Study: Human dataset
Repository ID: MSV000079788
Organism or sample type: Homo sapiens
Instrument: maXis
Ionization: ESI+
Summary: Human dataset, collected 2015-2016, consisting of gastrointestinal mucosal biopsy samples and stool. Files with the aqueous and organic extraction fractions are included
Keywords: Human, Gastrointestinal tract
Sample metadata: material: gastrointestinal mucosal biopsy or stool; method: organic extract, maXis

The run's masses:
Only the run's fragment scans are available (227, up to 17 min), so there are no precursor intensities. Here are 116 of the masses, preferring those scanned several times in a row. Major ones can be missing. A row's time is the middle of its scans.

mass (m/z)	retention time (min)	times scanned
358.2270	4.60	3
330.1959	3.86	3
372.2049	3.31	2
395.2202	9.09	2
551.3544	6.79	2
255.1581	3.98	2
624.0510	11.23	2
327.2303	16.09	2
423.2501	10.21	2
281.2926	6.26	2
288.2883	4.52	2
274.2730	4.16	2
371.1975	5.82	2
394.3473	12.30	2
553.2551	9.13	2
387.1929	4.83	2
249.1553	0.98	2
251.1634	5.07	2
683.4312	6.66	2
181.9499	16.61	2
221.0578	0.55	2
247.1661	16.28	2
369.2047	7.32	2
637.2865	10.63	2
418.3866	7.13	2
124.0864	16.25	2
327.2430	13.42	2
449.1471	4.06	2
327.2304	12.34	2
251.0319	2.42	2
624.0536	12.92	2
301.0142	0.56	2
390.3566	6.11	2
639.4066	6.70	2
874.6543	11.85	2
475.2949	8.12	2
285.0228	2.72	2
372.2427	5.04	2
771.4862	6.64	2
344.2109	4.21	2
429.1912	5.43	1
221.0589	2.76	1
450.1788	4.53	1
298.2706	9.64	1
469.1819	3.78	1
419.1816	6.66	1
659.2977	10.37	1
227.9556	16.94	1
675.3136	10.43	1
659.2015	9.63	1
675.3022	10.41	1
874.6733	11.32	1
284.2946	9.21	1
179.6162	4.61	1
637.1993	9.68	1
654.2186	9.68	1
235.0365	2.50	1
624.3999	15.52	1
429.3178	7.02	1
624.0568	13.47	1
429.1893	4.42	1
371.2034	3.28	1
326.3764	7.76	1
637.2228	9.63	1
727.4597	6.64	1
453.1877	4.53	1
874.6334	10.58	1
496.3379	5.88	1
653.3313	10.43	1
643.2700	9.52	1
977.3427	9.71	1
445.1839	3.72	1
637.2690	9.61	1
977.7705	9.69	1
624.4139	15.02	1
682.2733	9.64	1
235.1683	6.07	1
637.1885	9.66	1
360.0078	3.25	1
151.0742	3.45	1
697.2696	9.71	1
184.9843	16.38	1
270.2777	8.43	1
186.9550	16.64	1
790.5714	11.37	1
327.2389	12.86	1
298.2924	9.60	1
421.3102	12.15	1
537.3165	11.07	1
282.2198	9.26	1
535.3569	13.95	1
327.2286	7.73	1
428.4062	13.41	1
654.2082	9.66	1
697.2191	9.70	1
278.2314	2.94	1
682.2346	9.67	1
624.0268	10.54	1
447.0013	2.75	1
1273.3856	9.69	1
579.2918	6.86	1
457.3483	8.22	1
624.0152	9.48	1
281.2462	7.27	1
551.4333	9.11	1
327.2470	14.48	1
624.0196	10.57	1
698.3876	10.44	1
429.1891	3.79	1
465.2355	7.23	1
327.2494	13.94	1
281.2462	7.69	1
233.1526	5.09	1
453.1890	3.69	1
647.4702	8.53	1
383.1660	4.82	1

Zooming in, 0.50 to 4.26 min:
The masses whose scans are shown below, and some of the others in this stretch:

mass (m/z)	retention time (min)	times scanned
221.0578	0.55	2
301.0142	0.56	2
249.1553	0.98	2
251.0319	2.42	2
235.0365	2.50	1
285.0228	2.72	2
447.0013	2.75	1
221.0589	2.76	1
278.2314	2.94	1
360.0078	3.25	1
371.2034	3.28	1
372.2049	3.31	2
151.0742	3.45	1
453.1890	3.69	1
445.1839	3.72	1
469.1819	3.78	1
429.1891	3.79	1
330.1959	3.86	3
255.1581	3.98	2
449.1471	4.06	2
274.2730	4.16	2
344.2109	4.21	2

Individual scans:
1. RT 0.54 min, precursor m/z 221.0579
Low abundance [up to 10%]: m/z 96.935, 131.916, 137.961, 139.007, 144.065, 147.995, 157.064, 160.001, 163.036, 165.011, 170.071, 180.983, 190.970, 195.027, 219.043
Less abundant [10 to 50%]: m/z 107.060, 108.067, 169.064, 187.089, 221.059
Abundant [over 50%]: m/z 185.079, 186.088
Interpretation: Ion C10H10ClN4+, likely [M+H]+ of C10H9ClN4; structure open. A better scan would help confirm this. (p = 0.75).
Assigned peaks:
  107.060: C6H7N2+ loss of C4H3ClN2
  170.071: C10H8N3+ loss of H2ClN
  221.059: C10H10ClN4+ (precursor)

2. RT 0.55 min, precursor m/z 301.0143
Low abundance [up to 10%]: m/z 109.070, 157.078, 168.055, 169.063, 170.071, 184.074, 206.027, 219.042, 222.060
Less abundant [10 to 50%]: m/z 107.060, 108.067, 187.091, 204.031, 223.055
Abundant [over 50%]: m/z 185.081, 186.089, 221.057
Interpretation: Neutral losses: SO3 to 221.057. Candidate ion formulas, none certain: C10H10ClN4O3S+, score 0.08.

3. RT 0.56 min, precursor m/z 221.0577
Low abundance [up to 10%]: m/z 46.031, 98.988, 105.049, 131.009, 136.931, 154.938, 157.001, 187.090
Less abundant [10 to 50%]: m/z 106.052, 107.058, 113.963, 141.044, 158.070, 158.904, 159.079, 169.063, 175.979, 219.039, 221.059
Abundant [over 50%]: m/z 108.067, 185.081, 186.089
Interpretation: Ion C10H10ClN4+, likely [M+H]+ of C10H9ClN4; structure open. (p = 0.75).
Structure candidates for C10H9ClN4 [M+H]+, most likely first:
  4-N-(6-chloropyridazin-3-yl)benzene-1,4-diamine, Nc1ccc(Nc2ccc(Cl)nn2)cc1, p=0.22
  none of these, p=0.78
Assigned peaks:
  141.044: C9H5N2+ loss of CH5ClN2
  158.070: C9H8N3+ loss of CH2ClN
  185.081: C10H9N4+ loss of HCl
  221.059: C10H10ClN4+ (precursor)

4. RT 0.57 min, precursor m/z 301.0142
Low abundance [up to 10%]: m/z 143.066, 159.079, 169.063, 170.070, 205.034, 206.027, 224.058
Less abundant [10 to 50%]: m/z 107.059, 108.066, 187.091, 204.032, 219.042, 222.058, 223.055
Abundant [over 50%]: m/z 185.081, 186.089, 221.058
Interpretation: Neutral losses: SO3 to 221.058. Candidate ion formulas, none certain: C10H10ClN4O3S+, score 0.10.

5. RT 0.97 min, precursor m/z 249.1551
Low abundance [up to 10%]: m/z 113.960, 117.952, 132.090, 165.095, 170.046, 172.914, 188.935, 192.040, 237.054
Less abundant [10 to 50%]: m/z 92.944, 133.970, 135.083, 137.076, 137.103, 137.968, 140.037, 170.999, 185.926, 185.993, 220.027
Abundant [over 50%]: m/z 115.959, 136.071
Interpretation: Best ion formula, uncertain: C12H22N2NaO2+. A better scan would help confirm this. Much of the strong signal is not assigned to this ion.

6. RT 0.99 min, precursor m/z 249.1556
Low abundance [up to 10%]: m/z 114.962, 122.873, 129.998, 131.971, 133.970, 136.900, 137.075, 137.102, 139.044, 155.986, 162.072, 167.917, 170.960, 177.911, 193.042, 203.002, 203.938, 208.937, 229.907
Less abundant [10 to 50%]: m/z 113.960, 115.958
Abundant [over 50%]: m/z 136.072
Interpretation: Best ion formula, uncertain: C12H22N2NaO2+. A better scan would help confirm this. (p = 0.72).
Assigned peaks:
  136.072: C6H11NNaO+ loss of C6H11NO

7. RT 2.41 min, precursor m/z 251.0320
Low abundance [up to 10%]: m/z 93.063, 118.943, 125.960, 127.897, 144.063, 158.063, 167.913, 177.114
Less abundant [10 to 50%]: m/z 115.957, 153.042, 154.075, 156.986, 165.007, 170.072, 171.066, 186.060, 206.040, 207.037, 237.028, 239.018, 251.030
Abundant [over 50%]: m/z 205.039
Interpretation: Ion C10H8ClN4O2+, likely [M+H]+ of C10H7ClN4O2; structure open.

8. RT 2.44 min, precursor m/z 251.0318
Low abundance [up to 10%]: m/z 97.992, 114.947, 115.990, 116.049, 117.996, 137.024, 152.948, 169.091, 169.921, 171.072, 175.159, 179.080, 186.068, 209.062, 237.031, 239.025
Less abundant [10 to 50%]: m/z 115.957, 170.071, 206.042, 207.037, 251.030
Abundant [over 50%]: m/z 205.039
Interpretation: Best ion formula, uncertain: C10H8ClN4O2+.

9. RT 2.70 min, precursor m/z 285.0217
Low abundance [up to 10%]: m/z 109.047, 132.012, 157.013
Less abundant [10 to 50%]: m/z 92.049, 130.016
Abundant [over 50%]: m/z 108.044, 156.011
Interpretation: Likely Sulfachloropyridazine, Nc1ccc(S(=O)(=O)Nc2ccc(Cl)nn2)cc1 or a close isomer (C10H9ClN4O2S, [M+H]+). (p = 0.87). Likely class: Benzene and substituted derivatives.
Structure candidates for C10H9ClN4O2S [M+H]+, most likely first:
  Sulfachloropyridazine, Nc1ccc(S(=O)(=O)Nc2ccc(Cl)nn2)cc1, p=0.50
  Sulfaclozine, Nc1ccc(S(=O)(=O)Nc2cncc(Cl)n2)cc1, p=0.06
  none of these, p=0.44
Assigned peaks:
  92.049: C6H6N+ loss of C4H4ClN3O2S
  108.044: C6H6NO+ loss of C4H4ClN3OS
  130.016: C4H5ClN3+ loss of C6H5NO2S
  132.012: C4H6NO2S+ loss of C6H4ClN3
  156.011: C6H6NO2S+ loss of C4H4ClN3

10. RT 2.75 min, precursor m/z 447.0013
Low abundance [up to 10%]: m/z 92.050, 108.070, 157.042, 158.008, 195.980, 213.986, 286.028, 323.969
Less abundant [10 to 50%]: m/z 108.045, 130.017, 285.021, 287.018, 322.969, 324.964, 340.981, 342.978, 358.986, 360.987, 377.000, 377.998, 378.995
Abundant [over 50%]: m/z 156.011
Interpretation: Likely metal adduct ion. (p = 0.53)

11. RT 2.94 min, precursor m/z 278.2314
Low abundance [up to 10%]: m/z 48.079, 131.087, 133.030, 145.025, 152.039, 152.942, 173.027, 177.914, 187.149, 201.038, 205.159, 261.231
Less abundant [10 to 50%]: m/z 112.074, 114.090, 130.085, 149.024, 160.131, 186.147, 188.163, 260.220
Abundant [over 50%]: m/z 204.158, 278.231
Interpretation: Best ion formula, uncertain: C14H32NO4+. (p = 0.60).
Assigned peaks:
  112.074: C6H10NO+
  114.090: C6H12NO+
  130.085: C6H12NO2+
  188.163: C10H22NO2+ loss of C4H10O2
  204.158: C10H22NO3+ loss of C4H10O
  260.220: C14H30NO3+ loss of H2O
  278.231: C14H32NO4+ (precursor)

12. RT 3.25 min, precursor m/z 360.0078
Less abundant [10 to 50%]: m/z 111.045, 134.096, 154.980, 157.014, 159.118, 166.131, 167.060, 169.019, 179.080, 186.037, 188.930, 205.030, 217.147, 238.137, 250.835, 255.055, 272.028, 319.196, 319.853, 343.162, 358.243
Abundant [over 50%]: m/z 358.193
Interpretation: Low-mass fragments fit 159.118 C12H15+, 134.096 C9H12N+, 111.045 C6H7O2+.

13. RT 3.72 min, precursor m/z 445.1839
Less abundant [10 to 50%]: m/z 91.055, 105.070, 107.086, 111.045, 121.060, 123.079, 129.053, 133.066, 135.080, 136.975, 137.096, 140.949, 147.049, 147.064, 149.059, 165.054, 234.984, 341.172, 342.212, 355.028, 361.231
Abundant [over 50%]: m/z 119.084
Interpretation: Best ion formula, uncertain: C24H29O8+. A better scan would help confirm this. (p = 0.71).
Assigned peaks:
  91.055: C7H7+
  105.070: C8H9+
  107.086: C8H11+
  119.084: C9H11+
  123.079: C8H11O+
  133.066: C9H9O+
  135.080: C9H11O+
  137.096: C9H13O+
  147.064: C6H11O4+
  149.059: C9H9O2+
  165.054: C9H9O3+
  341.172: C21H25O4+ loss of C3H4O4

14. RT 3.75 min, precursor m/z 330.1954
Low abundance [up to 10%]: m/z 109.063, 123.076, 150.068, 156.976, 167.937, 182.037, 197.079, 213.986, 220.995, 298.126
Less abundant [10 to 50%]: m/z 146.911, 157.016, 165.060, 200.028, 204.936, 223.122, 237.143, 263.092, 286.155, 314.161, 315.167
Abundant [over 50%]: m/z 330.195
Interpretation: Best ion formula, uncertain: C22H24N3+. A better scan would help confirm this. Much of the strong signal is not assigned to this ion.

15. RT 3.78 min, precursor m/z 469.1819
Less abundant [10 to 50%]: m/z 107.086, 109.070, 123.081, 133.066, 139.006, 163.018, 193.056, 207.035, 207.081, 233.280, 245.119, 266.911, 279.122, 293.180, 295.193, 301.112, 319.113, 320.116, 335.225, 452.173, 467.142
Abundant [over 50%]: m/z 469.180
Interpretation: Best ion formula, uncertain: C24H30NaO8+. A better scan would help confirm this. Much of the strong signal is not assigned to this ion.

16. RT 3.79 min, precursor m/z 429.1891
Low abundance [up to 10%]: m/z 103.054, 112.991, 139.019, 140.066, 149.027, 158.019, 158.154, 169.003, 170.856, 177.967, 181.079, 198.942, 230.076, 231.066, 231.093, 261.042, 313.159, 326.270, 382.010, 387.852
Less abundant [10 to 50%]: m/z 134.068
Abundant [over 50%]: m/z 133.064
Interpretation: Composition C24H29O7+; not identified further. A better scan would help confirm this. (p = 0.90).
Assigned peaks:
  103.054: C8H7+
  133.064: C9H9O+
  231.066: C13H11O4+ loss of C11H18O3
  313.159: C23H21O+

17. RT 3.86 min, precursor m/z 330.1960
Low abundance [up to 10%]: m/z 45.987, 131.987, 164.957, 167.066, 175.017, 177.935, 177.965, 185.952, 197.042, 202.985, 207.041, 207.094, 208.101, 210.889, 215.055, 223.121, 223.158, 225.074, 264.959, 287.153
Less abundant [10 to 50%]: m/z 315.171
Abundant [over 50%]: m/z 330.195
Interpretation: Best ion formula, uncertain: C22H24N3+.

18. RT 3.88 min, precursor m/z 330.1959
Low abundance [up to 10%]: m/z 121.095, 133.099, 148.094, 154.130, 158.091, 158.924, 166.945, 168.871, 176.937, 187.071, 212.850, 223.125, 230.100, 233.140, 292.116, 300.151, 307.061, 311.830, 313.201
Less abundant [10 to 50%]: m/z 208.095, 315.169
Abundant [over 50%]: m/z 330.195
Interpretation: [M+H]+ of C22H23N3; best candidate, uncertain: new fuchsin free base, CC1=CC(=C(c2ccc(N)c(C)c2)c2ccc(N)c(C)c2)C=CC1=N.

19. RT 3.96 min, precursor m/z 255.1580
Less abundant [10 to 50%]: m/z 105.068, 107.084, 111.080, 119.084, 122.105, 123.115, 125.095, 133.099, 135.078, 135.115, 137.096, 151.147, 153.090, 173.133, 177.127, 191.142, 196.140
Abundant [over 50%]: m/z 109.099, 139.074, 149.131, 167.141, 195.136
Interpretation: Composition C14H23O4+; not identified further. (p = 1.00).
Assigned peaks:
  105.068: C8H9+ loss of C6H14O4
  107.084: C8H11+ loss of C6H12O4
  111.080: C7H11O+ loss of C7H12O3
  125.095: C8H13O+ loss of C6H10O3
  135.115: C10H15+ loss of C4H8O4
  137.096: C9H13O+ loss of C5H10O3
  139.074: C8H11O2+ loss of C6H12O2
  149.131: C11H17+ loss of C3H6O4
  151.147: C11H19+ loss of C3H4O4
  153.090: C9H13O2+ loss of C5H10O2
  173.133: C13H17+
  177.127: C12H17O+ loss of C2H6O3
  191.142: C13H19O+ loss of CH2O2 + H2O
  195.136: C12H19O2+ loss of C2H4O2

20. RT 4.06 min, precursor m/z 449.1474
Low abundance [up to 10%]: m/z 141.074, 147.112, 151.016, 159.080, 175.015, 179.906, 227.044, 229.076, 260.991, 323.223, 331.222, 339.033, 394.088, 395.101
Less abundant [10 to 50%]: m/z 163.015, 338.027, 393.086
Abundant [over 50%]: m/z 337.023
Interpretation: Best ion formula, uncertain: C19H31O8P2+. A better scan would help confirm this. (p = 0.71).
Structure candidates for C19H30O8P2 [M+H]+, most likely first:
  CC(C)(C)c1ccc(OP2(=O)OCC3(COP(=O)(O)OC3)CO2)c(C(C)(C)C)c1, p=0.32
  none of these, p=0.68
Assigned peaks:
  159.080: C11H11O+
  163.015: C5H8O4P+
  175.015: C6H8O4P+
  227.044: C10H12O4P+
  260.991: C5H11O8P2+ loss of C14H20
  337.023: C11H15O8P2+ loss of C8H16
  393.086: C15H23O8P2+ loss of C4H8

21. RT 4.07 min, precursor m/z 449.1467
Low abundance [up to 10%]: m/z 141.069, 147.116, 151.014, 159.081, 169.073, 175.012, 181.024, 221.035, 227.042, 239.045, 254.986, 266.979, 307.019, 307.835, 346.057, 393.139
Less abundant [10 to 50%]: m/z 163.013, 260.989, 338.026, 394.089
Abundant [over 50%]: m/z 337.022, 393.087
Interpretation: Best ion formula, uncertain: C19H31O8P2+. A better scan would help confirm this. (p = 0.71).
Structure candidates for C19H30O8P2 [M+H]+, most likely first:
  CC(C)(C)c1ccc(OP2(=O)OCC3(COP(=O)(O)OC3)CO2)c(C(C)(C)C)c1, p=0.32
  none of these, p=0.68
Assigned peaks:
  141.069: C11H9+
  151.014: C4H8O4P+
  181.024: C5H10O5P+
  337.022: C11H15O8P2+ loss of C8H16
  393.087: C15H23O8P2+ loss of C4H8

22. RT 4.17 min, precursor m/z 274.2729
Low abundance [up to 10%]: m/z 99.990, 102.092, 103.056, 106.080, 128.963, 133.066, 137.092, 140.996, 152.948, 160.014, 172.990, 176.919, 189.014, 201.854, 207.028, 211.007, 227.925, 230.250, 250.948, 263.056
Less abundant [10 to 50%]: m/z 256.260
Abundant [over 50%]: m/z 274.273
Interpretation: Best ion formula, uncertain: C16H36NO2+.

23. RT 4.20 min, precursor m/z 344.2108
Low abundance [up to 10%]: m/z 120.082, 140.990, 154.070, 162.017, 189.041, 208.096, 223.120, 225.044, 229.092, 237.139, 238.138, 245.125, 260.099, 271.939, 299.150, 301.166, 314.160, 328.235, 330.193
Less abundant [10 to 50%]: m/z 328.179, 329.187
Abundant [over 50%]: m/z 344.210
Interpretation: [M+H]+ of C23H25N3; best candidate, uncertain: Methyl violet 2B free base, CN(C)c1ccc(C(=C2C=CC(=N)C=C2)c2ccc(N(C)C)cc2)cc1.

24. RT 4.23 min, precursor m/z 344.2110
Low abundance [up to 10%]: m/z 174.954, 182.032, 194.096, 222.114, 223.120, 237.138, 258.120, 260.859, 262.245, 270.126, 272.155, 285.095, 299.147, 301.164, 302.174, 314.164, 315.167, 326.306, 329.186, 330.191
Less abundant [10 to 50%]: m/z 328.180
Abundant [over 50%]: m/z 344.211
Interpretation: Ion C23H26N3+, likely [M+H]+ of C23H25N3; structure open. (p = 0.85).
Structure candidates for C23H25N3 [M+H]+, most likely first:
  Methyl violet 2B free base, CN(C)c1ccc(C(=C2C=CC(=N)C=C2)c2ccc(N(C)C)cc2)cc1, p=0.38
  none of these, p=0.62
Assigned peaks:
  194.096: C14H12N+ loss of C9H14N2
  237.138: C16H17N2+ loss of C7H9N
  270.126: C20H16N+ loss of C3H10N2
  314.164: C21H20N3+ loss of C2H6
  328.180: C22H22N3+ loss of CH4
  344.211: C23H26N3+ (precursor)

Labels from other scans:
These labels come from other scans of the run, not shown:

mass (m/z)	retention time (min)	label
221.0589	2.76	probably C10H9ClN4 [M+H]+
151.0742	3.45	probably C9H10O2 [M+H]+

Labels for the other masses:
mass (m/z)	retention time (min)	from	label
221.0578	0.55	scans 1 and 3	probably C10H9ClN4 [M+H]+
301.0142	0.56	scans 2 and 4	no label
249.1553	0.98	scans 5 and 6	tentatively C12H22N2NaO2+ (the spectrum may be mixed)
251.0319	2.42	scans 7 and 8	probably C10H7ClN4O2 [M+H]+
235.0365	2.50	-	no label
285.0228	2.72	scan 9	likely Sulfachloropyridazine or an isomer, C10H9ClN4O2S [M+H]+, often an added standard
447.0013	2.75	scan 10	probably a metal adduct ion
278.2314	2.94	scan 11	tentatively C14H32NO4+
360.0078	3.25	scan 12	no label
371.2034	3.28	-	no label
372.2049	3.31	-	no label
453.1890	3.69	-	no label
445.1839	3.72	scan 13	tentatively C24H29O8+
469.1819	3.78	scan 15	tentatively C24H30NaO8+ (the spectrum may be mixed)
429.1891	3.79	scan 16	probably C24H29O7+
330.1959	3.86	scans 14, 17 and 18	tentatively new fuchsin free base, C22H23N3 [M+H]+, usually a lab contaminant
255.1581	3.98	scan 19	C14H23O4+
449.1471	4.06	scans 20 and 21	tentatively C19H31O8P2+
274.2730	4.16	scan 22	tentatively C16H36NO2+
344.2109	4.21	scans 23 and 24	tentatively Methyl violet 2B free base, C23H25N3 [M+H]+, usually a lab contaminant